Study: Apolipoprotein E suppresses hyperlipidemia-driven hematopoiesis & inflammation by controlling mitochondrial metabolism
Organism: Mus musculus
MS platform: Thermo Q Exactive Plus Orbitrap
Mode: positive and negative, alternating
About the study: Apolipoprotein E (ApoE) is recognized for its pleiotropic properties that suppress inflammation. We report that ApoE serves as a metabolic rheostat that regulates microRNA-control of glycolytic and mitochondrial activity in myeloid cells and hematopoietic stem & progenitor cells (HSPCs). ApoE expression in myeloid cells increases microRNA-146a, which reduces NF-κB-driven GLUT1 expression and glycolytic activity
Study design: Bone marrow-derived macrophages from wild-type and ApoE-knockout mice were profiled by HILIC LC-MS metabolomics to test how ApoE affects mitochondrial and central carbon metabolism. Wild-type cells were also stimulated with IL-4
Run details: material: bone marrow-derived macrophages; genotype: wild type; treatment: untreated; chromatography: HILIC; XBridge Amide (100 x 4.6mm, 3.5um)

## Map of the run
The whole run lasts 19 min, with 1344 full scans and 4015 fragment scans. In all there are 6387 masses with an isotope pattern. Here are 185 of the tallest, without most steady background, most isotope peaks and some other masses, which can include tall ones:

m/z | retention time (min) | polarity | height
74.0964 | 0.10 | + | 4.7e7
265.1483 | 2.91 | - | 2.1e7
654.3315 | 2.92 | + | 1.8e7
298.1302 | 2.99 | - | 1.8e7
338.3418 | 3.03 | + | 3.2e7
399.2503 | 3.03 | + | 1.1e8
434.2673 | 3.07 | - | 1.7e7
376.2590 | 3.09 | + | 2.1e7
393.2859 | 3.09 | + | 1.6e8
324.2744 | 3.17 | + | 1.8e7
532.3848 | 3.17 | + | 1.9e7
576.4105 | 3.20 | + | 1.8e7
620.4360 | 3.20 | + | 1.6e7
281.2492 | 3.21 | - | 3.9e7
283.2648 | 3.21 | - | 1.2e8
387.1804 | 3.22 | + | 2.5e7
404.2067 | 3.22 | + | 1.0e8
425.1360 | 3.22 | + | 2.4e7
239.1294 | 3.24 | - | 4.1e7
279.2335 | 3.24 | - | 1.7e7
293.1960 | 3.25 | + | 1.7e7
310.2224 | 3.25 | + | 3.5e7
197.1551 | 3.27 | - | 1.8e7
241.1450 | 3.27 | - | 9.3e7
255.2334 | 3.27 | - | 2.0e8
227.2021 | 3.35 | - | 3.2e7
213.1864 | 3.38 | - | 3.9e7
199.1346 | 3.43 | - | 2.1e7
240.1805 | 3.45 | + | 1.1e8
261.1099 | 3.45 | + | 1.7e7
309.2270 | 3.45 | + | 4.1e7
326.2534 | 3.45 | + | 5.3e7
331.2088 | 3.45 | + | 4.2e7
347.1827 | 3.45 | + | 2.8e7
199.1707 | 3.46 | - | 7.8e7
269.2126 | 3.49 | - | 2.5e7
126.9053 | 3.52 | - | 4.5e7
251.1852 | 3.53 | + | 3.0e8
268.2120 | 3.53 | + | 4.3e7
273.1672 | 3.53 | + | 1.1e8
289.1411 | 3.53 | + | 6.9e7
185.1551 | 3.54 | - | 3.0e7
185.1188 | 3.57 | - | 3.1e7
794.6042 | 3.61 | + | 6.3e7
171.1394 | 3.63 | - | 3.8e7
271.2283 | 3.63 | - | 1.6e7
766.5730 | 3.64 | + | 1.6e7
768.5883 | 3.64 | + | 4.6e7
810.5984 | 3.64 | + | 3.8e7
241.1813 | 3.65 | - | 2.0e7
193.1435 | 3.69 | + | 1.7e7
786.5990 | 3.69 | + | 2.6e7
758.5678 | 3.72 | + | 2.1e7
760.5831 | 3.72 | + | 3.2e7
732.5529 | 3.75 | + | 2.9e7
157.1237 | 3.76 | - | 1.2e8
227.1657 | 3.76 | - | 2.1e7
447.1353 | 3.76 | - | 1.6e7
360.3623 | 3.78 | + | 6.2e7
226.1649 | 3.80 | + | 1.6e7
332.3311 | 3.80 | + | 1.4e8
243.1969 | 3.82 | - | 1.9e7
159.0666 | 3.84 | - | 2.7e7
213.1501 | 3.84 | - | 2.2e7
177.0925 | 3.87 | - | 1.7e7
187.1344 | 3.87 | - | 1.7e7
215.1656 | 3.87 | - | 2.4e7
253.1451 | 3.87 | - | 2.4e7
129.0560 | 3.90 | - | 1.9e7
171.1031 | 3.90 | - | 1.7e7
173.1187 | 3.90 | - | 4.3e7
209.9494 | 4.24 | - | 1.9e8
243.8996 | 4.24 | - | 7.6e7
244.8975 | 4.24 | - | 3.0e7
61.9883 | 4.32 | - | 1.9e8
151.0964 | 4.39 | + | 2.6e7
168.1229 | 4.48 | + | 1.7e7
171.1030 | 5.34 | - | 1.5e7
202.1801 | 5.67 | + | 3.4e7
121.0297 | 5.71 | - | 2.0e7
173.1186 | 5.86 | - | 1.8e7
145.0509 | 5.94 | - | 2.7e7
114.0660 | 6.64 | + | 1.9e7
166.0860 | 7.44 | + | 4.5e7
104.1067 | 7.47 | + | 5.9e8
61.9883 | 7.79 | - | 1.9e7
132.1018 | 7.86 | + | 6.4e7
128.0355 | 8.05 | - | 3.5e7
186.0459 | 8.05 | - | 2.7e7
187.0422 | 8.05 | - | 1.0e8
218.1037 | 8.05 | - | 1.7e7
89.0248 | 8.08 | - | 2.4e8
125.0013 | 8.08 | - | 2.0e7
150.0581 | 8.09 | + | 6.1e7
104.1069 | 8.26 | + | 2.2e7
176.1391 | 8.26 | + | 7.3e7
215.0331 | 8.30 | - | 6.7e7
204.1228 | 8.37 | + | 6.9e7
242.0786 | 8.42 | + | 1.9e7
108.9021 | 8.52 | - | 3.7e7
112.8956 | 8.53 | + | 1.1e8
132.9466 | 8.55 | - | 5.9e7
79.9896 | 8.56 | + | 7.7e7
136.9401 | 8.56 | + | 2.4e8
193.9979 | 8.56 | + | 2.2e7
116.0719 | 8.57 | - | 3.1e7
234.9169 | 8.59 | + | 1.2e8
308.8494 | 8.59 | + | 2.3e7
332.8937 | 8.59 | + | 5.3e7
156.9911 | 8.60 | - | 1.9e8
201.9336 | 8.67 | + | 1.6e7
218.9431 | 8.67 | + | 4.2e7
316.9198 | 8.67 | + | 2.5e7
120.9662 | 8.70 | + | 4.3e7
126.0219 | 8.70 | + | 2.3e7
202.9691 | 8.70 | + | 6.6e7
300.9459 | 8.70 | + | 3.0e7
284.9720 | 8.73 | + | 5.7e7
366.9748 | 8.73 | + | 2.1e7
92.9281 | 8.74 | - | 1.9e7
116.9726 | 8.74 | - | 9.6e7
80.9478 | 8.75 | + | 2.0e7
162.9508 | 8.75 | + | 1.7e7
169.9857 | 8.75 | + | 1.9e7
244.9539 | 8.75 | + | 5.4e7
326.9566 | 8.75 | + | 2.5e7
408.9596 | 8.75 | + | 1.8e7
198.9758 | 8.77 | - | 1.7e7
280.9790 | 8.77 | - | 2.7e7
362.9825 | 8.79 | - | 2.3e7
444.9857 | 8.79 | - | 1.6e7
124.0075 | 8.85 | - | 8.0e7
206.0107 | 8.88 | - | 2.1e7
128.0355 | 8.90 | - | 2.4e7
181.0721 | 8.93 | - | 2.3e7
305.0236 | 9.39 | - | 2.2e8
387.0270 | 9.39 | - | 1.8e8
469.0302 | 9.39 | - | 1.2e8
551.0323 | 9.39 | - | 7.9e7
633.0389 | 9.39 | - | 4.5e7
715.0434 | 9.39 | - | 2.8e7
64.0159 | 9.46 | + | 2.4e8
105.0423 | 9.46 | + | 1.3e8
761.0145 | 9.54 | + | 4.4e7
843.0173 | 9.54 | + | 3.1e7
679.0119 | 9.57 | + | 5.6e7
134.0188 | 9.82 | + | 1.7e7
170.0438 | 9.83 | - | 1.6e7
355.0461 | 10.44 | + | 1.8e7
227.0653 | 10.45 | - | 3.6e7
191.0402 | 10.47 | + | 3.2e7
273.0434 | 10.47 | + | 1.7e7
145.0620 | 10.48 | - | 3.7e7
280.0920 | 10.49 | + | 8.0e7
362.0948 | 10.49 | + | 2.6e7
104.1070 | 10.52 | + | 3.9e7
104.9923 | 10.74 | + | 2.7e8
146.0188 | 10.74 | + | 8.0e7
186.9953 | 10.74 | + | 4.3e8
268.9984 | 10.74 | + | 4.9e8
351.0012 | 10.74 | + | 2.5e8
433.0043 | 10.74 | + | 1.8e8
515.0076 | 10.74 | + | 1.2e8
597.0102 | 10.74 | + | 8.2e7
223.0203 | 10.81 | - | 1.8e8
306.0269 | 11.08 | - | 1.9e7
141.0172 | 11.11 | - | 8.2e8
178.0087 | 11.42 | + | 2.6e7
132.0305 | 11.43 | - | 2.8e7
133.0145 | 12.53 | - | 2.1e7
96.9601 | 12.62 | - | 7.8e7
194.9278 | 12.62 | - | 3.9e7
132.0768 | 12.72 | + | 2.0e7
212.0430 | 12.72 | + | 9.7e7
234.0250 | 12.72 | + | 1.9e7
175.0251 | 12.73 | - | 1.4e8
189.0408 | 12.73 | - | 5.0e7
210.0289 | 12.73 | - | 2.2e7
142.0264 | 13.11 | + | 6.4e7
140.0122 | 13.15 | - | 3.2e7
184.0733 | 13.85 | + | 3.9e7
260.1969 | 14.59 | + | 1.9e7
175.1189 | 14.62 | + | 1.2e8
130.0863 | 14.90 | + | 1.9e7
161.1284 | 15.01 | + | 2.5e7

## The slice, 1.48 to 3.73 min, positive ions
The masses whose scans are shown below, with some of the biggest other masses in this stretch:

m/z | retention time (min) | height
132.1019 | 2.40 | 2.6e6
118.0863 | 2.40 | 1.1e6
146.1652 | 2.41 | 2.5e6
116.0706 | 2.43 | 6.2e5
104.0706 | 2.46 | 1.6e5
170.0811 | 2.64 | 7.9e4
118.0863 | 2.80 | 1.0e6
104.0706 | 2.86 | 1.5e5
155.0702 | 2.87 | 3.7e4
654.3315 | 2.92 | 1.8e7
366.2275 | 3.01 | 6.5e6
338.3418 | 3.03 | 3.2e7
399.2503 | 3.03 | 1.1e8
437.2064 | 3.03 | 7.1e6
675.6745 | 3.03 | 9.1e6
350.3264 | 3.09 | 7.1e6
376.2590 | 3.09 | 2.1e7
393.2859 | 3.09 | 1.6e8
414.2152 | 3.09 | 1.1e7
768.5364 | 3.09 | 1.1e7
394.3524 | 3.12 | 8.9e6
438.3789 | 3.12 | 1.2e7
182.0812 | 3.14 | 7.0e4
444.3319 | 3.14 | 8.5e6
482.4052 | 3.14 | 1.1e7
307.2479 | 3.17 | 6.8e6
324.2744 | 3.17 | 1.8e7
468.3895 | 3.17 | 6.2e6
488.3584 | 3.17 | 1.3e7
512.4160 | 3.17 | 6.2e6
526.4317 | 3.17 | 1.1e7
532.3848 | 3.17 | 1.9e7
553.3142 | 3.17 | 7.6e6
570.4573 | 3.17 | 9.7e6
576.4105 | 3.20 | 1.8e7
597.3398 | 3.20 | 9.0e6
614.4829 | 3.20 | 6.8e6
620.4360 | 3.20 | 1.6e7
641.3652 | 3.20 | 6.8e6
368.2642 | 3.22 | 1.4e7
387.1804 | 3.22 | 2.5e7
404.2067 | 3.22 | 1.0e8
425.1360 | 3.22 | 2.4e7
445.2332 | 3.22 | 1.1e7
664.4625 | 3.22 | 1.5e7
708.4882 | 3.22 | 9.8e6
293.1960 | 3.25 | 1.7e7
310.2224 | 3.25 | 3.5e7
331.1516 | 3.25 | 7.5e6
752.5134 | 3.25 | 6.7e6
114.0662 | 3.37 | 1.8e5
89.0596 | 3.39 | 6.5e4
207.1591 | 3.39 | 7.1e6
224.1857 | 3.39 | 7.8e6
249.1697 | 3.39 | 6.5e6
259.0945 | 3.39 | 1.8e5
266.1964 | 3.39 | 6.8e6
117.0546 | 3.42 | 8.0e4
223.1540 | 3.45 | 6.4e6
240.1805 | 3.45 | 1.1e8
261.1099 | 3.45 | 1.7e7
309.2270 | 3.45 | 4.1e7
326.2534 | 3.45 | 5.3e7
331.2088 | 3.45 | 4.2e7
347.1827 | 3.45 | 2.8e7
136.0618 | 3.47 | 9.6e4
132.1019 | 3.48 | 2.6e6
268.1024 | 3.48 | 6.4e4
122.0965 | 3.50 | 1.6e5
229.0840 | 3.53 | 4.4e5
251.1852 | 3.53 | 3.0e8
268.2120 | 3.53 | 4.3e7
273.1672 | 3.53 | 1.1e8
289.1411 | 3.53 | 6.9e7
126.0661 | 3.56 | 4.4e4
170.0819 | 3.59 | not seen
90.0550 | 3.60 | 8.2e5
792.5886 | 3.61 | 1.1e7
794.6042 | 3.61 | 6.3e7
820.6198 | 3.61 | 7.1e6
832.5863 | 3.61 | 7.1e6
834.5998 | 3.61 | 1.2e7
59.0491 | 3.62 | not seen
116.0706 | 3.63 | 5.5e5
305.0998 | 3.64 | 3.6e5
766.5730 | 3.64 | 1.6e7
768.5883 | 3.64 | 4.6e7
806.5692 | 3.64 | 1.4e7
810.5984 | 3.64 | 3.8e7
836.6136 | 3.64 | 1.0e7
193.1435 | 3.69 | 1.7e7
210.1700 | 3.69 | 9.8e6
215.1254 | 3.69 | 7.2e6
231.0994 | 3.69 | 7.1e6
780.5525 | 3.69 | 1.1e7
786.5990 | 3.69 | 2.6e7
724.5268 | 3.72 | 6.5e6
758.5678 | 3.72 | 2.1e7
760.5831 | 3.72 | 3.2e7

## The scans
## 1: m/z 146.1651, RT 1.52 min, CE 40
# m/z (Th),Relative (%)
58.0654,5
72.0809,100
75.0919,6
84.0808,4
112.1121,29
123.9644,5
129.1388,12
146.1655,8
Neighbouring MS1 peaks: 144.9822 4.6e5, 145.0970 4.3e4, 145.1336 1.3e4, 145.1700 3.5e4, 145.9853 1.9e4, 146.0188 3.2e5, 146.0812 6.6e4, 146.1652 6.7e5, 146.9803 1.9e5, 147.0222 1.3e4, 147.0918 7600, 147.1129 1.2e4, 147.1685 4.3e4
Neutral formula C7H19N3 ([M+H]+); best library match spermidine, SMILES NCCCCNCCCN. Isomers are not excluded.
Fragment ions: 146.1655 C7H20N3+ precursor; 129.1388 C7H17N2+ loss of NH3; 75.0919 C3H11N2+ loss of C4H9N; 72.0809 C4H10N+ loss of C3H10N2; 58.0654 C3H8N+ loss of C4H12N2

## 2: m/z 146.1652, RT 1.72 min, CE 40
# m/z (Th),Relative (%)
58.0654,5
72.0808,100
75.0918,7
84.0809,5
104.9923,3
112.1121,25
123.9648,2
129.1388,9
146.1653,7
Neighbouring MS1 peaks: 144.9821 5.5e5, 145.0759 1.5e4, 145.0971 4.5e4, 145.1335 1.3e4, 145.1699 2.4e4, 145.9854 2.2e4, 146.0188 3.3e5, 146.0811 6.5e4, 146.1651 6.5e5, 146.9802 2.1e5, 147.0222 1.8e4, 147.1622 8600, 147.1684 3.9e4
Level 2: spermidine | C7H19N3 | [M+H]+ | NCCCCNCCCN.
Fragment ions: 146.1653 C7H20N3+ precursor; 129.1388 C7H17N2+ loss of NH3; 75.0918 C3H11N2+ loss of C4H9N; 72.0808 C4H10N+ loss of C3H10N2; 58.0654 C3H8N+ loss of C4H12N2

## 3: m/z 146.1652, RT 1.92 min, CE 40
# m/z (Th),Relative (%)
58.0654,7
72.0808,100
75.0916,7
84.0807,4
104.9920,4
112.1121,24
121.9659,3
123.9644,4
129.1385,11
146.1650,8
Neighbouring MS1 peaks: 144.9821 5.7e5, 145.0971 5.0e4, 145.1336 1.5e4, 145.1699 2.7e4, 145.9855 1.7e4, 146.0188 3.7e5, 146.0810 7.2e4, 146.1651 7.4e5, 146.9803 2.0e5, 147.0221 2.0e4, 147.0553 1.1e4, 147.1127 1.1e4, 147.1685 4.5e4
[M+H]+, C7H19N3, NCCCCNCCCN, spermidine [level 2].
Fragment ions: 146.1650 C7H20N3+ precursor; 129.1385 C7H17N2+ loss of NH3; 75.0916 C3H11N2+ loss of C4H9N; 72.0808 C4H10N+ loss of C3H10N2; 58.0654 C3H8N+ loss of C4H12N2

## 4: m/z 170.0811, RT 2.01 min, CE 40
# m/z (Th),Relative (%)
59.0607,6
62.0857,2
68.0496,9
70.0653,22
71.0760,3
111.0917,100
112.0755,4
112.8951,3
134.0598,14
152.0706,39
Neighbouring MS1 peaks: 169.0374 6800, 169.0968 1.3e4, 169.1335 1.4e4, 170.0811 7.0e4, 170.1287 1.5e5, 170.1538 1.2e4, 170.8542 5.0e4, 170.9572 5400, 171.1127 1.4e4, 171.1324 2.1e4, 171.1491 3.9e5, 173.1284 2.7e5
Composition C8H12NO3+; not identified further. Some main peaks are unassigned, so the spectrum may be mixed. The spectrum may be mixed.

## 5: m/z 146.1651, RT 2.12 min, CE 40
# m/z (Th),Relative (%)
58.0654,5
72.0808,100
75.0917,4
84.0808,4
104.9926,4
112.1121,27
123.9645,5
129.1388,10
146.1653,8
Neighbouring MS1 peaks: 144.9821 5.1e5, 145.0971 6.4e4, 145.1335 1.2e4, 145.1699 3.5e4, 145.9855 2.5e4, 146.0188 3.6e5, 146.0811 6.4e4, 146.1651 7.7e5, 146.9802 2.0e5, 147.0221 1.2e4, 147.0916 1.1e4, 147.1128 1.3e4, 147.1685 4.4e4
Neutral formula C7H19N3 ([M+H]+); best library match spermidine, SMILES NCCCCNCCCN.
Fragment ions: 146.1653 C7H20N3+ precursor; 129.1388 C7H17N2+ loss of NH3; 75.0917 C3H11N2+ loss of C4H9N; 72.0808 C4H10N+ loss of C3H10N2; 58.0654 C3H8N+ loss of C4H12N2

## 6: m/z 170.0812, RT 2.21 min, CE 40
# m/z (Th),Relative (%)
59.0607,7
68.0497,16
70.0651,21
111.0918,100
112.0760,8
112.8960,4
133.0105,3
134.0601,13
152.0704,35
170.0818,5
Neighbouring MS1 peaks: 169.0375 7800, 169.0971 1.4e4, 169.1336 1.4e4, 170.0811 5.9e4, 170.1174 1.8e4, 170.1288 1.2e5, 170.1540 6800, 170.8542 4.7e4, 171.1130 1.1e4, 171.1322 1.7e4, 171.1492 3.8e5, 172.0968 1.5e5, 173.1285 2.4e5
C8H12NO3+; most likely C8H11NO3 as [M+H]+. No structure assigned. Some main peaks are unassigned, so the spectrum may be mixed. The spectrum may be mixed.

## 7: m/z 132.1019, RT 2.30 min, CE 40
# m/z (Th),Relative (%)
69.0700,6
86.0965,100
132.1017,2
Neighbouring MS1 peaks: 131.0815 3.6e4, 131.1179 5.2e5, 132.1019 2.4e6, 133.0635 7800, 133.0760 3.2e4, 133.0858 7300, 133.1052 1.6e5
Tentatively Isoleucine, CCC(C)C(N)C(=O)O or a related isomer (C6H13NO2, [M+H]+). Confidence 0.53.
Fragment ions: 132.1017 C6H14NO2+ precursor; 86.0965 C5H12N+ loss of CH2O2; 69.0700 C5H9+ loss of CH5NO2
Candidates for C6H13NO2 [M+H]+, with the chance of each: Isoleucine, CCC(C)C(N)C(=O)O 0.32; Leucine, CC(C)CC(N)C(=O)O 0.09; Norleucine, CCCCC(N)C(=O)O 0.03; other 0.56

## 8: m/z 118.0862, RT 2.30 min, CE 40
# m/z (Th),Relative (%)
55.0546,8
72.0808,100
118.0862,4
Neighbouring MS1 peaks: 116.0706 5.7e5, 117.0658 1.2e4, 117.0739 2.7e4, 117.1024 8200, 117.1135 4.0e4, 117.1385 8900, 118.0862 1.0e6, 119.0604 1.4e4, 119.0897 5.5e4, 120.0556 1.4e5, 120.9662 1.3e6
Composition C5H12NO2+; not identified further. Confidence 1.00. Likely class: Carboxylic acids and derivatives.
Fragment ions: 118.0862 C5H12NO2+ precursor; 72.0808 C4H10N+ loss of CH2O2; 55.0546 C4H7+ loss of CH5NO2

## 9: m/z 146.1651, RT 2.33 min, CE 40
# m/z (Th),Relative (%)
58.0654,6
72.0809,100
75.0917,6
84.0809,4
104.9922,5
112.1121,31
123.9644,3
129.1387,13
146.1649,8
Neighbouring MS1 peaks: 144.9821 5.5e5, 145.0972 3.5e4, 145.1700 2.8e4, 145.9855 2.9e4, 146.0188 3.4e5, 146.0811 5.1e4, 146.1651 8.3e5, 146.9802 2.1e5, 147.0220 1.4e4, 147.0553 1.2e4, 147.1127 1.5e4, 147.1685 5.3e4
Putatively spermidine (C7H19N3, [M+H]+): NCCCCNCCCN Isomers are not excluded.
Fragment ions: 146.1649 C7H20N3+ precursor; 129.1387 C7H17N2+ loss of NH3; 75.0917 C3H11N2+ loss of C4H9N; 72.0809 C4H10N+ loss of C3H10N2; 58.0654 C3H8N+ loss of C4H12N2

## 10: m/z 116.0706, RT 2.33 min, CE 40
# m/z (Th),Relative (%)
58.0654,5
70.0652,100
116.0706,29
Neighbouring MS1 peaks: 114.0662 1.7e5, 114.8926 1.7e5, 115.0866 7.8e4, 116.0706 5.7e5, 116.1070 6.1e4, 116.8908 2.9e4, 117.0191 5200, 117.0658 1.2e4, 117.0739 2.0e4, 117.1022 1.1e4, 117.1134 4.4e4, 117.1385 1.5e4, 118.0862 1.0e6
C5H10NO2+; most likely C5H9NO2 as [M+H]+. No structure assigned. Confidence 0.78.
Fragment ions: 116.0706 C5H10NO2+ precursor; 70.0652 C4H8N+ loss of CH2O2; 58.0654 C3H8N+ loss of C2H2O2
Candidates for C5H9NO2 [M+H]+, with the chance of each: Proline, O=C(O)C1CCCN1 0.36; other 0.64

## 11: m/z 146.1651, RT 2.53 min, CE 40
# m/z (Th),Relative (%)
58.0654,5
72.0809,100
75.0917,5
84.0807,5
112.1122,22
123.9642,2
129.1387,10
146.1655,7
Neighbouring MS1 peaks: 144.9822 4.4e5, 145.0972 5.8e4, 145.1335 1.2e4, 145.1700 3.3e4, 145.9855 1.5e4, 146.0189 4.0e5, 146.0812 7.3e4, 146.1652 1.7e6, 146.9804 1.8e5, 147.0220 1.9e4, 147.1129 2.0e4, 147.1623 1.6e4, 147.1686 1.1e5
spermidine, C7H19N3, [M+H]+, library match (level 2). SMILES NCCCCNCCCN.
Fragment ions: 146.1655 C7H20N3+ precursor; 129.1387 C7H17N2+ loss of NH3; 75.0917 C3H11N2+ loss of C4H9N; 72.0809 C4H10N+ loss of C3H10N2; 58.0654 C3H8N+ loss of C4H12N2

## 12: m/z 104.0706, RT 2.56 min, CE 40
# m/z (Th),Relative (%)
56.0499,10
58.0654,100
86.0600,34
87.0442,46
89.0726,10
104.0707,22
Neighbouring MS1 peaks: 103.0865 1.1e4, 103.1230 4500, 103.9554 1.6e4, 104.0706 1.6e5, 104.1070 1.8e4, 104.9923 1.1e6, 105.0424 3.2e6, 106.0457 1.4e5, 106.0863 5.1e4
C4H10NO2+; most likely C4H9NO2 as [M+H]+. No structure assigned. Confidence 0.87.
Fragment ions: 104.0707 C4H10NO2+ precursor; 87.0442 C4H7O2+ loss of NH3; 86.0600 C4H8NO+ loss of H2O; 58.0654 C3H8N+ loss of CH2O2; 56.0499 C3H6N+ loss of CH4O2

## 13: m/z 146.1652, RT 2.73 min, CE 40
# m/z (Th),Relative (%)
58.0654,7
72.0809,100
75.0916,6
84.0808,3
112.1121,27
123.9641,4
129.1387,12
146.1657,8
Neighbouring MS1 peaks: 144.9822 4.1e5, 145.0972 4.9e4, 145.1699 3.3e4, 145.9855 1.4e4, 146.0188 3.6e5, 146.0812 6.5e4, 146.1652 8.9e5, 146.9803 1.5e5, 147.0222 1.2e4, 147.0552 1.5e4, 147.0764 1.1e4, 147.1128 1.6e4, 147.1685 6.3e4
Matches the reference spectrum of spermidine. Formula C7H19N3, ion [M+H]+, structure C(N)CCCNCCCN. A positional isomer or stereoisomer could give the same spectrum.
Fragment ions: 146.1657 C7H20N3+ precursor; 129.1387 C7H17N2+ loss of NH3; 75.0916 C3H11N2+ loss of C4H9N; 72.0809 C4H10N+ loss of C3H10N2; 58.0654 C3H8N+ loss of C4H12N2

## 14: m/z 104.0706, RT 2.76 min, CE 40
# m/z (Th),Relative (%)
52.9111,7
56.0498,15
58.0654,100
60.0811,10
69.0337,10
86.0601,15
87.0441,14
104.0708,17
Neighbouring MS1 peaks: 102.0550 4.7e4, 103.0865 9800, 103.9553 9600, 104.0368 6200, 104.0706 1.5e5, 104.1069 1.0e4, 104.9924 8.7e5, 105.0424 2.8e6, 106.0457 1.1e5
C4H10NO2+; most likely C4H9NO2 as [M+H]+. No structure assigned. Confidence 0.88.
Fragment ions: 104.0708 C4H10NO2+ precursor; 87.0441 C4H7O2+ loss of NH3; 86.0601 C4H8NO+ loss of H2O; 69.0337 C4H5O+ loss of H2O + NH3; 60.0811 C3H10N+ loss of CO2; 58.0654 C3H8N+ loss of CH2O2; 56.0498 C3H6N+ loss of CH4O2

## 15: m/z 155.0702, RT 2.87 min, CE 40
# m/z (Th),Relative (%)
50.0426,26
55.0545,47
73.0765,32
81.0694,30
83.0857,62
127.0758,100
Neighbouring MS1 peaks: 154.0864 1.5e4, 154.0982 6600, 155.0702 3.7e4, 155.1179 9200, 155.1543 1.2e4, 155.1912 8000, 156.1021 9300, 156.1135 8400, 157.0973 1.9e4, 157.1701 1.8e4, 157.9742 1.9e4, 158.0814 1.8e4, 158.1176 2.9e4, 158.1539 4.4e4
Composition C8H11O3+; not identified further. Confidence 0.95.
Fragment ions: 127.0758 C7H11O2+ loss of CO; 83.0857 C6H11+ loss of C2O3; 81.0694 C6H9+ loss of C2H2O3; 55.0545 C4H7+

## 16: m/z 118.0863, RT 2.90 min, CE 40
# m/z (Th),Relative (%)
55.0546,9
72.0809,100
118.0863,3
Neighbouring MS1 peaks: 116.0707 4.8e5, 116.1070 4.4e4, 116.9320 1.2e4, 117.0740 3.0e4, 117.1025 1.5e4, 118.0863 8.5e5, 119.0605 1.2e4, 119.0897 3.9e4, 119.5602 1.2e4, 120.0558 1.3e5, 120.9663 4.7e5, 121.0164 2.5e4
Composition C5H12NO2+; not identified further. Confidence 1.00.
Fragment ions: 118.0863 C5H12NO2+ precursor; 72.0809 C4H10N+ loss of CH2O2; 55.0546 C4H7+ loss of CH5NO2

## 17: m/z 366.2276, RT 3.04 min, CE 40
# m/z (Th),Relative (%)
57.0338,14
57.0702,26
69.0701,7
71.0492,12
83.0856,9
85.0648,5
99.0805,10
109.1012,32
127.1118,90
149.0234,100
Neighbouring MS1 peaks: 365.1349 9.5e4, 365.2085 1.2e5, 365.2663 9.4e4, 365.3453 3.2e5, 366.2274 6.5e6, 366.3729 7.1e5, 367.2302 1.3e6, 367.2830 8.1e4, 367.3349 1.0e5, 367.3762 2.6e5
Composition C20H32NO5+; not identified further. Confidence 0.97. Likely class: Benzene and substituted derivatives.
Fragment ions: 149.0234 C8H5O3+; 127.1118 C8H15O+; 109.1012 C8H13+; 99.0805 C6H11O+; 85.0648 C5H9O+; 83.0856 C6H11+; 71.0492 C4H7O+; 69.0701 C5H9+; 57.0702 C4H9+; 57.0338 C3H5O+

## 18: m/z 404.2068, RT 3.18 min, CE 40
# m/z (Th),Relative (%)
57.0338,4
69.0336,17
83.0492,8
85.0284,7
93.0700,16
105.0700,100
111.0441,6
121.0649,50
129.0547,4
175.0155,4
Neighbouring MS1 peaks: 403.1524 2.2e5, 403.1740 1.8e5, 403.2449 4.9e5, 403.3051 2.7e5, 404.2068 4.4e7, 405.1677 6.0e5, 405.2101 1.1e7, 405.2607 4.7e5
C22H30NO6+; most likely C22H26O6 as [M+NH4]+. No structure assigned. Confidence 0.98.
Fragment ions: 129.0547 C6H9O3+; 121.0649 C8H9O+; 111.0441 C6H7O2+; 105.0700 C8H9+; 93.0700 C7H9+; 85.0284 C4H5O2+; 83.0492 C5H7O+; 69.0336 C4H5O+
Candidates for C22H26O6 [M+NH4]+, with the chance of each: Cc1ccc(C2OC3COC(c4ccc(C)cc4)OC3C(C(O)CO)O2)cc1 0.41; Cc1ccc(C2OCC(C(O)C(O)C3COC(c4ccc(C)cc4)O3)O2)cc1 0.09; Cc1ccccc1C1OC2COC(c3ccccc3C)OC2C(C(O)CO)O1 0.04; Cc1ccc(C2OCC(C3OC(c4ccc(C)cc4)OC3C(O)CO)O2)cc1 0.03; other 0.43

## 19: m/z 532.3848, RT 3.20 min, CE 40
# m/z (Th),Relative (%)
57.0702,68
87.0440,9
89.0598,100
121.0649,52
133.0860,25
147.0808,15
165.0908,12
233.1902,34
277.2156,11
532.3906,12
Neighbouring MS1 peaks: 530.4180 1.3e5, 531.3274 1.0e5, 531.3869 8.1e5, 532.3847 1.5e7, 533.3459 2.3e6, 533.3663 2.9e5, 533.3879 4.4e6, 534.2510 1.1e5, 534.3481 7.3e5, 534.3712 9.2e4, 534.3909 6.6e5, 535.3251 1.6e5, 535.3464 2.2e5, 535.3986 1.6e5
[M+NH4]+ of C28H50O8, probably CC(C)(C)CC(C)(C)c1ccc(OCCOCCOCCOCCOCCOCCOCCO)cc1. Confidence 0.77.
Fragment ions: 532.3906 C28H54NO8+ precursor; 277.2156 C18H29O2+; 233.1902 C16H25O+; 165.0908 C10H13O2+; 147.0808 C10H11O+; 121.0649 C8H9O+; 87.0440 C4H7O2+; 57.0702 C4H9+
Candidates for C28H50O8 [M+NH4]+, with the chance of each: CC(C)(C)CC(C)(C)c1ccc(OCCOCCOCCOCCOCCOCCOCCO)cc1 0.77; other 0.23

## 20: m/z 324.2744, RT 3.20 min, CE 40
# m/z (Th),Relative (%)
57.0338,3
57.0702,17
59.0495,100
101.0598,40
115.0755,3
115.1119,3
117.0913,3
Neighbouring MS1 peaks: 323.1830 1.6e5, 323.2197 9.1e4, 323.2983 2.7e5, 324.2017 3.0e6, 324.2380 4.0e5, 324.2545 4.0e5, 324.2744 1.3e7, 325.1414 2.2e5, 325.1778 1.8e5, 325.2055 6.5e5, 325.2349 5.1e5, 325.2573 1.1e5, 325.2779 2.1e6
C16H38NO5+; most likely C16H34O5 as [M+NH4]+. No structure assigned. Confidence 0.92.
Fragment ions: 101.0598 C5H9O2+; 59.0495 C3H7O+; 57.0702 C4H9+

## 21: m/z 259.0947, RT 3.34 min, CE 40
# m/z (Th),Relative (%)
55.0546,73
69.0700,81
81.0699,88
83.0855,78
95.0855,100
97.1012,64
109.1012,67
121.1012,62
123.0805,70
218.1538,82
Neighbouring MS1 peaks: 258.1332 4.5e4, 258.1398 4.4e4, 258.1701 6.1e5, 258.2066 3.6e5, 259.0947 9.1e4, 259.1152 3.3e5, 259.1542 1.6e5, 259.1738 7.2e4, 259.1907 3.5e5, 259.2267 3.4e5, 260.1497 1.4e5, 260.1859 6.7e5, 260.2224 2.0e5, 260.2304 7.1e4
Low-mass fragments fit 121.1012 C9H13+, 109.1012 C8H13+, 97.1012 C7H13+, 95.0855 C7H11+, 83.0855 C6H11+, 81.0699 C6H9+, 69.0700 C5H9+, 55.0546 C4H7+. Formula: undetermined. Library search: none. The spectrum may be mixed.

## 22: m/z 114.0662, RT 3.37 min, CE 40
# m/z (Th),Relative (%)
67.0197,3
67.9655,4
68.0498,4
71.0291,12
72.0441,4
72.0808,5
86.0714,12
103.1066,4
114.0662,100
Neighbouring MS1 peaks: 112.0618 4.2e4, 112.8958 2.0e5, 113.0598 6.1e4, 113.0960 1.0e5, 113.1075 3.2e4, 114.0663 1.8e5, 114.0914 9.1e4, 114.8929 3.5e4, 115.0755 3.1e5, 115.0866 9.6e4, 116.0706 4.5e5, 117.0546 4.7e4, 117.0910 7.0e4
Composition C4H8N3O+; not identified further. This scan alone may not settle the call.

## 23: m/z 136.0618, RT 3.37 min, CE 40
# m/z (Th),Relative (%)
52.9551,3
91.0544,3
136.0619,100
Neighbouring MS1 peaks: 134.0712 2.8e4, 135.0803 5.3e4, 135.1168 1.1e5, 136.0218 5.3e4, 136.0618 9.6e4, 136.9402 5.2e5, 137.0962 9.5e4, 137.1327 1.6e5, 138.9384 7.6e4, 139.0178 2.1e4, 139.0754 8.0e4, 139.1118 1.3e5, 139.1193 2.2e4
Best ion formula, uncertain: C5H6N5+. This scan alone may not settle the call.

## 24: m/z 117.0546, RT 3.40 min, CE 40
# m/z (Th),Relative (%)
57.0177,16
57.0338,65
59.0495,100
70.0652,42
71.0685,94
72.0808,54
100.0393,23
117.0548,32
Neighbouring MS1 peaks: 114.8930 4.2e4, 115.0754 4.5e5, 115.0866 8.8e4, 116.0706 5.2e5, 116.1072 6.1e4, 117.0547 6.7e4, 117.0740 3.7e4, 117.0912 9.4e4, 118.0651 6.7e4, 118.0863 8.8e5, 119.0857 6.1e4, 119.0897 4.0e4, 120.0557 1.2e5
Losses from the precursor: C2H4O2 to 57.0338. Low-mass fragments fit 59.0495 C3H7O+, 57.0338 C3H5O+. Formula: undetermined. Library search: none. The spectrum may be mixed.

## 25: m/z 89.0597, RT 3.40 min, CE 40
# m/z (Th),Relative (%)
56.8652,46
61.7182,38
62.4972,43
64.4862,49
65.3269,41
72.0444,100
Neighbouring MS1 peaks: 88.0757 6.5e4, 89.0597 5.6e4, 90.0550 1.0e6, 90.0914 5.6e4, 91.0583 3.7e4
Best ion formula, uncertain: C4H9O2+. This scan alone may not settle the call. Some main peaks are unassigned, so the spectrum may be mixed.

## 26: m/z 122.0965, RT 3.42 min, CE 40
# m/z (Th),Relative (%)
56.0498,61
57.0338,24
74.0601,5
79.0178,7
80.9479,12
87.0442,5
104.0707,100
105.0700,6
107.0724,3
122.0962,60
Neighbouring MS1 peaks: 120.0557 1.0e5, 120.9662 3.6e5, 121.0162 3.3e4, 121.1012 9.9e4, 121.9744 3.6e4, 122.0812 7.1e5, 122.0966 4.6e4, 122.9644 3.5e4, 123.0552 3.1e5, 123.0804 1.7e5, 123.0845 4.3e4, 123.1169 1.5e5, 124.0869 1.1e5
Composition C8H12N+; not identified further. The spectrum may be mixed.

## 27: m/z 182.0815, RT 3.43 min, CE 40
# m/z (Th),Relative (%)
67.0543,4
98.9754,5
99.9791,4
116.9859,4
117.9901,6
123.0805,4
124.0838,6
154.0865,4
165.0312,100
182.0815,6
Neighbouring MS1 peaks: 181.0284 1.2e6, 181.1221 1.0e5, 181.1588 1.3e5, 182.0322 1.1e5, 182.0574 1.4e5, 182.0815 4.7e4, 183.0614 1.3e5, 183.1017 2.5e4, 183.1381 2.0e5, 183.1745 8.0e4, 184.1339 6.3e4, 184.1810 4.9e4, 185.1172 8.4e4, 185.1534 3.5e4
Best ion formula, uncertain: C9H12NO3+. This scan alone may not settle the call. Some main peaks are unassigned, so the spectrum may be mixed. The spectrum may be mixed.

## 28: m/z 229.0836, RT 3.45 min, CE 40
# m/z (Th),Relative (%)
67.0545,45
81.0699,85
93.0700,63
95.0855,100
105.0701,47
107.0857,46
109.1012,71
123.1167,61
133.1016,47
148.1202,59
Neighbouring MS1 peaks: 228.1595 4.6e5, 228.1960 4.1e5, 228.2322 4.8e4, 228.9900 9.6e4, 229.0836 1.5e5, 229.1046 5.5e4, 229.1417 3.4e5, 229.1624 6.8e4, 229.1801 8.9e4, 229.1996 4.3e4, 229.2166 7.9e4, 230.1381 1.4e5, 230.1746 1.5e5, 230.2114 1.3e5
Best ion formula, uncertain: C12H14NaO3+. Confidence 0.76. The spectrum may be mixed.
Fragment ions: 133.1016 C10H13+ loss of C2HNaO3; 109.1012 C8H13+; 107.0857 C8H11+; 105.0701 C8H9+; 95.0855 C7H11+; 93.0700 C7H9+; 81.0699 C6H9+; 67.0545 C5H7+

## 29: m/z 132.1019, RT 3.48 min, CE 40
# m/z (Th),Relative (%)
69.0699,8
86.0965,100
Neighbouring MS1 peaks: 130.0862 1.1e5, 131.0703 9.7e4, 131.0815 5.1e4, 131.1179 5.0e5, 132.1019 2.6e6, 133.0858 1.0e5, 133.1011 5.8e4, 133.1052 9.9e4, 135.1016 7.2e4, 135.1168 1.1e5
Tentatively Isoleucine, CCC(C)C(N)C(=O)O or a related isomer (C6H13NO2, [M+H]+). Confidence 0.53. Likely class: Carboxylic acids and derivatives.
Fragment ions: 86.0965 C5H12N+ loss of CH2O2; 69.0699 C5H9+ loss of CH5NO2
Candidates for C6H13NO2 [M+H]+, with the chance of each: Isoleucine, CCC(C)C(N)C(=O)O 0.32; Leucine, CC(C)CC(N)C(=O)O 0.09; Norleucine, CCCCC(N)C(=O)O 0.03; other 0.56

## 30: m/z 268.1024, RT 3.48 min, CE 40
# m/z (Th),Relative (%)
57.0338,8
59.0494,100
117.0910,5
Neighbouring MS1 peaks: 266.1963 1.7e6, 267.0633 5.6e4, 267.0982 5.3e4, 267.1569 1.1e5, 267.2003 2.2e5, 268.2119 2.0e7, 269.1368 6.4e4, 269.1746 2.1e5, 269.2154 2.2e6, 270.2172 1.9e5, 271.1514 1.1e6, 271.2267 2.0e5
Tentatively Adenosine, Nc1ncnc2c1ncn2C1OC(CO)C(O)C1O or a related isomer (C10H13N5O4, [M+H]+). Confidence 0.60. The spectrum may be mixed.
Fragment ions: 59.0494 C3H7O+; 57.0338 C3H5O+
Candidates for C10H13N5O4 [M+H]+, with the chance of each: Adenosine, Nc1ncnc2c1ncn2C1OC(CO)C(O)C1O 0.28; other 0.72

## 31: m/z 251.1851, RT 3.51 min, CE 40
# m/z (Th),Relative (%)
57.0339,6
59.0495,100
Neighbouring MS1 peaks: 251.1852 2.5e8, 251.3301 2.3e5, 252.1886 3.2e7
Tentatively Tetrapropylene glycol, CC(O)COC(C)COC(C)COC(C)CO (C12H26O5, [M+H]+). Confidence 0.52.
Fragment ions: 59.0495 C3H7O+; 57.0339 C3H5O+
Candidates for C12H26O5 [M+H]+, with the chance of each: Tetrapropylene glycol, CC(O)COC(C)COC(C)COC(C)CO 0.52; CC(O)COCC(C)OC(C)COCC(C)O 0.07; 1-[2-[2-(2-hydroxypropoxy)propoxy]propoxy]propan-2-ol, CC(O)COCC(C)OCC(C)OCC(C)O 0.06; 3-[3-[3-(3-hydroxypropoxy)propoxy]propoxy]propan-1-ol, OCCCOCCCOCCCOCCCO 0.04; other 0.31

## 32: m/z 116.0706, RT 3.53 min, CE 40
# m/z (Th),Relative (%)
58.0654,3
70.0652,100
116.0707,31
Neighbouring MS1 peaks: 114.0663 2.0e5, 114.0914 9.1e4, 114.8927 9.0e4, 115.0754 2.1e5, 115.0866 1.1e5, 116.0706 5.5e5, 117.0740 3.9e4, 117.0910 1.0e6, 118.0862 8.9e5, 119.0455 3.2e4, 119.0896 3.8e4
Likely Proline, O=C(O)C1CCCN1 or a close isomer (C5H9NO2, [M+H]+). Confidence 0.84.
Fragment ions: 116.0707 C5H10NO2+ precursor; 70.0652 C4H8N+ loss of CH2O2
Candidates for C5H9NO2 [M+H]+, with the chance of each: Proline, O=C(O)C1CCCN1 0.49; other 0.51

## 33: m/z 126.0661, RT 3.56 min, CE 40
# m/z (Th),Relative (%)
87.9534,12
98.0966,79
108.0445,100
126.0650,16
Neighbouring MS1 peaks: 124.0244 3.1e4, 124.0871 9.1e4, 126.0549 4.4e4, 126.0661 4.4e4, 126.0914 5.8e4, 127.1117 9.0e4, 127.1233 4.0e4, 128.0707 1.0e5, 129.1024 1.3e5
Best ion formula, uncertain: C5H8N3O+. Some main peaks are unassigned, so the spectrum may be mixed. The spectrum may be mixed.

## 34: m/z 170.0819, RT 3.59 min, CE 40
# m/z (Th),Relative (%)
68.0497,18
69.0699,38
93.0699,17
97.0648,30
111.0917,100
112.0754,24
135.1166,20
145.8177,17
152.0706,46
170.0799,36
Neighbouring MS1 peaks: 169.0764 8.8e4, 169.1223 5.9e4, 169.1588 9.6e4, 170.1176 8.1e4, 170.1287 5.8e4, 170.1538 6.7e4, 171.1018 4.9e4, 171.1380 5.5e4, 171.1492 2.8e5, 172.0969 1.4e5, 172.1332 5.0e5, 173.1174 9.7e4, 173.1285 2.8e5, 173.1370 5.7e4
Best ion formula, uncertain: C8H12NO3+. Confidence 0.76.
Fragment ions: 170.0799 C8H12NO3+ precursor; 152.0706 C8H10NO2+ loss of H2O; 112.0754 C6H10NO+ loss of C2H2O2; 97.0648 C6H9O+ loss of C2H3NO2; 93.0699 C7H9+ loss of CH3NO3; 69.0699 C5H9+; 68.0497 C4H6N+

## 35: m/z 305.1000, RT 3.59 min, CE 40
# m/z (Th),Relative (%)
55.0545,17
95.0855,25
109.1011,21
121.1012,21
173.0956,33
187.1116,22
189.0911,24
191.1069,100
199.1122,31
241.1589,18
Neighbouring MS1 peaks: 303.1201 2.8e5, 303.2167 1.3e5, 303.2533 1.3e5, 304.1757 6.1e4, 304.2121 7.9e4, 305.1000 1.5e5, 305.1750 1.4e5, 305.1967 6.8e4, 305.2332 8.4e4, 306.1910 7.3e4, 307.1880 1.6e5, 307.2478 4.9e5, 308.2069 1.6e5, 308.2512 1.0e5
Best ion formula, uncertain: C14H18NaO6+. Confidence 0.59. The spectrum may be mixed.
Fragment ions: 191.1069 C12H15O2+; 189.0911 C12H13O2+; 187.1116 C13H15O+; 173.0956 C12H13O+; 121.1012 C9H13+; 109.1011 C8H13+; 95.0855 C7H11+; 55.0545 C4H7+
Candidates for C14H18O6 [M+Na]+, with the chance of each: diethyl 2,5-dioxobicyclo[2.2.2]octane-1,4-dicarboxylate, CCOC(=O)C12CCC(C(=O)OCC)(CC1=O)C(=O)C2 0.17; other 0.83

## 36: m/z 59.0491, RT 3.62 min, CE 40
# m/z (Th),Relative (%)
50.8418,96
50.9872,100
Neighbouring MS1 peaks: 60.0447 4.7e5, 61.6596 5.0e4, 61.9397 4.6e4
Best ion formula, uncertain: C3H7O+. Possibly formed in the source. Some main peaks are unassigned, so the spectrum may be mixed.

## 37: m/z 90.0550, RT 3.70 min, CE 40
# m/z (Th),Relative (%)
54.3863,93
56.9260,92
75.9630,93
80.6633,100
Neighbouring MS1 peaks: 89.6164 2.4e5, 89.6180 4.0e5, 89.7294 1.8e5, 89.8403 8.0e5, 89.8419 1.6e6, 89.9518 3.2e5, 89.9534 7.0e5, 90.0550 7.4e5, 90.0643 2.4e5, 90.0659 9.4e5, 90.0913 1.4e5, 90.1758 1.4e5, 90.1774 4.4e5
Composition C3H8NO2+; not identified further. This scan alone may not settle the call. Some main peaks are unassigned, so the spectrum may be mixed. The spectrum may be mixed.

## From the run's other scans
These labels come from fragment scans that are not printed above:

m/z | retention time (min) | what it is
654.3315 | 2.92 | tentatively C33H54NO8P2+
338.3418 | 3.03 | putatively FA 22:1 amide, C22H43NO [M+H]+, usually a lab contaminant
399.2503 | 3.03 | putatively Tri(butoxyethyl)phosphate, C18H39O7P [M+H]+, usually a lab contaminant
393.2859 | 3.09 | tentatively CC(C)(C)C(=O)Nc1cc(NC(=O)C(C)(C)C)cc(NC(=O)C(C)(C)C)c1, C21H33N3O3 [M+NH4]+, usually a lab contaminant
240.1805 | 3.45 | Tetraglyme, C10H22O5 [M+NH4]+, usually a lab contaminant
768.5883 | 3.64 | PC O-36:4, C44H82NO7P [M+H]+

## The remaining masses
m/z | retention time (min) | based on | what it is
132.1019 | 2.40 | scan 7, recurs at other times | tentatively Isoleucine or an isomer, C6H13NO2 [M+H]+ (perhaps background, or a peak's tail)
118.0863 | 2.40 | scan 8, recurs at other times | C5H12NO2+ (perhaps background, or a peak's tail)
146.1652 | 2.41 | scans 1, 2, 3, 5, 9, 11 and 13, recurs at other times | putatively spermidine, C7H19N3 [M+H]+ (perhaps background, or a peak's tail)
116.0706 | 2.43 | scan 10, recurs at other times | probably C5H9NO2 [M+H]+ (perhaps background, or a peak's tail)
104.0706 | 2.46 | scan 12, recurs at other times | probably C4H9NO2 [M+H]+ (perhaps background, or a peak's tail)
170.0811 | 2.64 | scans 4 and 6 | probably C8H11NO3 [M+H]+ (the spectrum may be mixed)
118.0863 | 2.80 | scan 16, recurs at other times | C5H12NO2+ (perhaps background, or a peak's tail)
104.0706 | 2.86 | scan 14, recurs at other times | probably C4H9NO2 [M+H]+ (perhaps background, or a peak's tail)
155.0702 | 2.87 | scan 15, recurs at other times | C8H11O3+ (perhaps background, or a peak's tail)
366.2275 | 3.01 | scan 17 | C20H32NO5+
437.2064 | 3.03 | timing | probably [M+K]+ of the molecule that gives 399.2503 (putatively Tri(butoxyethyl)phosphate), usually a lab contaminant
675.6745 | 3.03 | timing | probably [2M+H]+ of the molecule that gives 338.3418 (putatively FA 22:1 amide), usually a lab contaminant
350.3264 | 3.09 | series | likely an ethoxylated polymer, one of a series with steps of C2H4O
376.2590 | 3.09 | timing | probably [M+H]+ of the molecule that gives 393.2859 (C21H33N3O3), usually a lab contaminant
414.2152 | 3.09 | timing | probably [M+K]+ of the molecule that gives 393.2859 (C21H33N3O3), usually a lab contaminant
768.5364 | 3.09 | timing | probably [2M+NH4]+ of the molecule that gives 393.2859 (C21H33N3O3), usually a lab contaminant
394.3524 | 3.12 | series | likely an ethoxylated polymer, one of a series with steps of C2H4O
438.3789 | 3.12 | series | likely an ethoxylated polymer, one of a series with steps of C2H4O
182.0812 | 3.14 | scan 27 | tentatively C9H12NO3+ (the spectrum may be mixed)
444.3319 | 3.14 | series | likely an ethoxylated polymer, one of a series with steps of C2H4O
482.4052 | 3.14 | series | likely an ethoxylated polymer, one of a series with steps of C2H4O
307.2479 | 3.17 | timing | probably [M+H]+ of the molecule that gives 324.2744 (C16H34O5)
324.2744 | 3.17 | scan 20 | probably C16H34O5 [M+NH4]+
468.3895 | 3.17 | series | likely an ethoxylated polymer, one of a series with steps of C2H4O
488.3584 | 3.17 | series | likely an ethoxylated polymer, one of a series with steps of C2H4O
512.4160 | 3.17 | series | likely an ethoxylated polymer, one of a series with steps of C2H4O
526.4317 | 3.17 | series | likely an ethoxylated polymer, one of a series with steps of C2H4O
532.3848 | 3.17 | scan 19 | likely CC(C)(C)CC(C)(C)c1ccc(OCCOCCOCCOCCOCCOCCOCCO)cc1, C28H50O8 [M+NH4]+, usually a lab contaminant
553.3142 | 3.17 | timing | probably [M+K]+ of the molecule that gives 532.3848 (C28H50O8), usually a lab contaminant
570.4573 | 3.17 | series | likely an ethoxylated polymer, one of a series with steps of C2H4O
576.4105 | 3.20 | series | likely an ethoxylated polymer, one of a series with steps of C2H4O
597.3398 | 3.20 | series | likely an ethoxylated polymer, one of a series with steps of C2H4O
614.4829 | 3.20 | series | likely an ethoxylated polymer, one of a series with steps of C2H4O
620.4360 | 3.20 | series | likely an ethoxylated polymer, one of a series with steps of C2H4O
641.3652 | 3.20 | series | likely an ethoxylated polymer, one of a series with steps of C2H4O
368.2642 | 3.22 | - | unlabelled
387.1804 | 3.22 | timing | probably [M+H]+ of the molecule that gives 404.2067 (C22H26O6)
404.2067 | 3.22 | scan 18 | probably C22H26O6 [M+NH4]+
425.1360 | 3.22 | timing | probably [M+K]+ of the molecule that gives 404.2067 (C22H26O6)
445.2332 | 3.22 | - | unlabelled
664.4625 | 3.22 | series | likely an ethoxylated polymer, one of a series with steps of C2H4O
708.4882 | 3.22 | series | likely an ethoxylated polymer, one of a series with steps of C2H4O
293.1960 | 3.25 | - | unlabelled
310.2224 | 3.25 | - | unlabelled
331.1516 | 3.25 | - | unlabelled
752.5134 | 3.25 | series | likely an ethoxylated polymer, one of a series with steps of C2H4O
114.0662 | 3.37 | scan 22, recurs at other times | probably C4H8N3O+ (perhaps background, or a peak's tail)
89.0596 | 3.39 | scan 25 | tentatively C4H9O2+ (the spectrum may be mixed)
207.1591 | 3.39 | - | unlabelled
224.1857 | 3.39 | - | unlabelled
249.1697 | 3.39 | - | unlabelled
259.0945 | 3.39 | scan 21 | unlabelled
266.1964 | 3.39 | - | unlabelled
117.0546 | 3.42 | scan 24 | unlabelled
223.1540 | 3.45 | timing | probably [M+H]+ of the molecule that gives 240.1805 (Tetraglyme), usually a lab contaminant
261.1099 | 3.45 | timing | probably [M+K]+ of the molecule that gives 240.1805 (Tetraglyme), usually a lab contaminant
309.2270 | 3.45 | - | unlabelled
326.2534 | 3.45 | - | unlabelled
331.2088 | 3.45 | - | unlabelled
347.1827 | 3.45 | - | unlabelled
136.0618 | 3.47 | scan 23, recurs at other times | tentatively C5H6N5+ (perhaps background, or a peak's tail)
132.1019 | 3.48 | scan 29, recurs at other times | tentatively Isoleucine or an isomer, C6H13NO2 [M+H]+ (perhaps background, or a peak's tail)
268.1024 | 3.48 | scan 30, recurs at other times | tentatively Adenosine or an isomer, C10H13N5O4 [M+H]+ (the spectrum may be mixed) (perhaps background, or a peak's tail)
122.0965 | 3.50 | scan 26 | probably C8H12N+ (the spectrum may be mixed)
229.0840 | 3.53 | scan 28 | tentatively C12H14NaO3+ (the spectrum may be mixed)
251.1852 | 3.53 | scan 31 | tentatively Tetrapropylene glycol, C12H26O5 [M+H]+, usually a lab contaminant
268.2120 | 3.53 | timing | probably [M+NH4]+ of the molecule that gives 251.1852 (tentatively Tetrapropylene glycol), usually a lab contaminant
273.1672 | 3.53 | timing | probably [M+Na]+ of the molecule that gives 251.1852 (tentatively Tetrapropylene glycol), usually a lab contaminant
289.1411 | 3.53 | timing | probably [M+K]+ of the molecule that gives 251.1852 (tentatively Tetrapropylene glycol), usually a lab contaminant
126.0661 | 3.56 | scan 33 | tentatively C5H8N3O+ (the spectrum may be mixed)
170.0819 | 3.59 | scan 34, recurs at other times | tentatively C8H12NO3+ (not in the survey scan, so doubtful) (perhaps background, or a peak's tail)
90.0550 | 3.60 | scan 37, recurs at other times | probably C3H8NO2+ (the spectrum may be mixed) (perhaps background, or a peak's tail)
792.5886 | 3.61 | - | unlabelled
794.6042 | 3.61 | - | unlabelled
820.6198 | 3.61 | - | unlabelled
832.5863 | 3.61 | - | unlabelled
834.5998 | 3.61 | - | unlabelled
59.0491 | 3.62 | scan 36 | tentatively C3H7O+ (the spectrum may be mixed) (not in the survey scan, so doubtful)
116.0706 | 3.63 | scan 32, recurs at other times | likely Proline or an isomer, C5H9NO2 [M+H]+ (perhaps background, or a peak's tail)
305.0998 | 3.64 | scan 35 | tentatively C14H18NaO6+ (the spectrum may be mixed)
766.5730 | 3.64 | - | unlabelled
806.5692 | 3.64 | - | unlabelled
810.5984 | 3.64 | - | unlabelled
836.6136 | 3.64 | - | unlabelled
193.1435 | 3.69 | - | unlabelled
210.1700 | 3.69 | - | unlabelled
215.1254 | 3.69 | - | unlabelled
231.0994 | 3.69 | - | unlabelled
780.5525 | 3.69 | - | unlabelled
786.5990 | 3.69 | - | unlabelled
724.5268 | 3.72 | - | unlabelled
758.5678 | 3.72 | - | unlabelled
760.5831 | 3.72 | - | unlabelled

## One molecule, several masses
- At 3.03 min, 2 masses probably come from one molecule, putatively Tri(butoxyethyl)phosphate (C18H39O7P), usually a lab contaminant: 399.2503 [M+H]+ and 437.2064 [M+K]+.
- At 3.03 min, 2 masses probably come from one molecule, putatively FA 22:1 amide (C22H43NO), usually a lab contaminant: 338.3418 [M+H]+ and 675.6745 [2M+H]+.
- At 3.09 min, 4 masses probably come from one molecule, tentatively CC(C)(C)C(=O)Nc1cc(NC(=O)C(C)(C)C)cc(NC(=O)C(C)(C)C)c1 (C21H33N3O3), usually a lab contaminant: 393.2859 [M+NH4]+, 376.2590 [M+H]+, 414.2152 [M+K]+ and 768.5364 [2M+NH4]+.
- At 3.17 min, 2 masses probably come from one molecule, likely CC(C)(C)CC(C)(C)c1ccc(OCCOCCOCCOCCOCCOCCOCCO)cc1 (C28H50O8), usually a lab contaminant: 532.3848 [M+NH4]+ and 553.3142 [M+K]+.
- At 3.17 min, 2 masses probably come from one molecule, C16H34O5: 324.2744 [M+NH4]+ and 307.2479 [M+H]+.
- At 3.22 min, 3 masses probably come from one molecule, C22H26O6: 404.2067 [M+NH4]+, 387.1804 [M+H]+ and 425.1360 [M+K]+.
- At 3.45 min, 3 masses probably come from one molecule, Tetraglyme (C10H22O5), usually a lab contaminant: 240.1805 [M+NH4]+, 223.1540 [M+H]+ and 261.1099 [M+K]+.
- At 3.53 min, 4 masses probably come from one molecule, tentatively Tetrapropylene glycol (C12H26O5), usually a lab contaminant: 251.1852 [M+H]+, 273.1672 [M+Na]+, 268.2120 [M+NH4]+ and 289.1411 [M+K]+.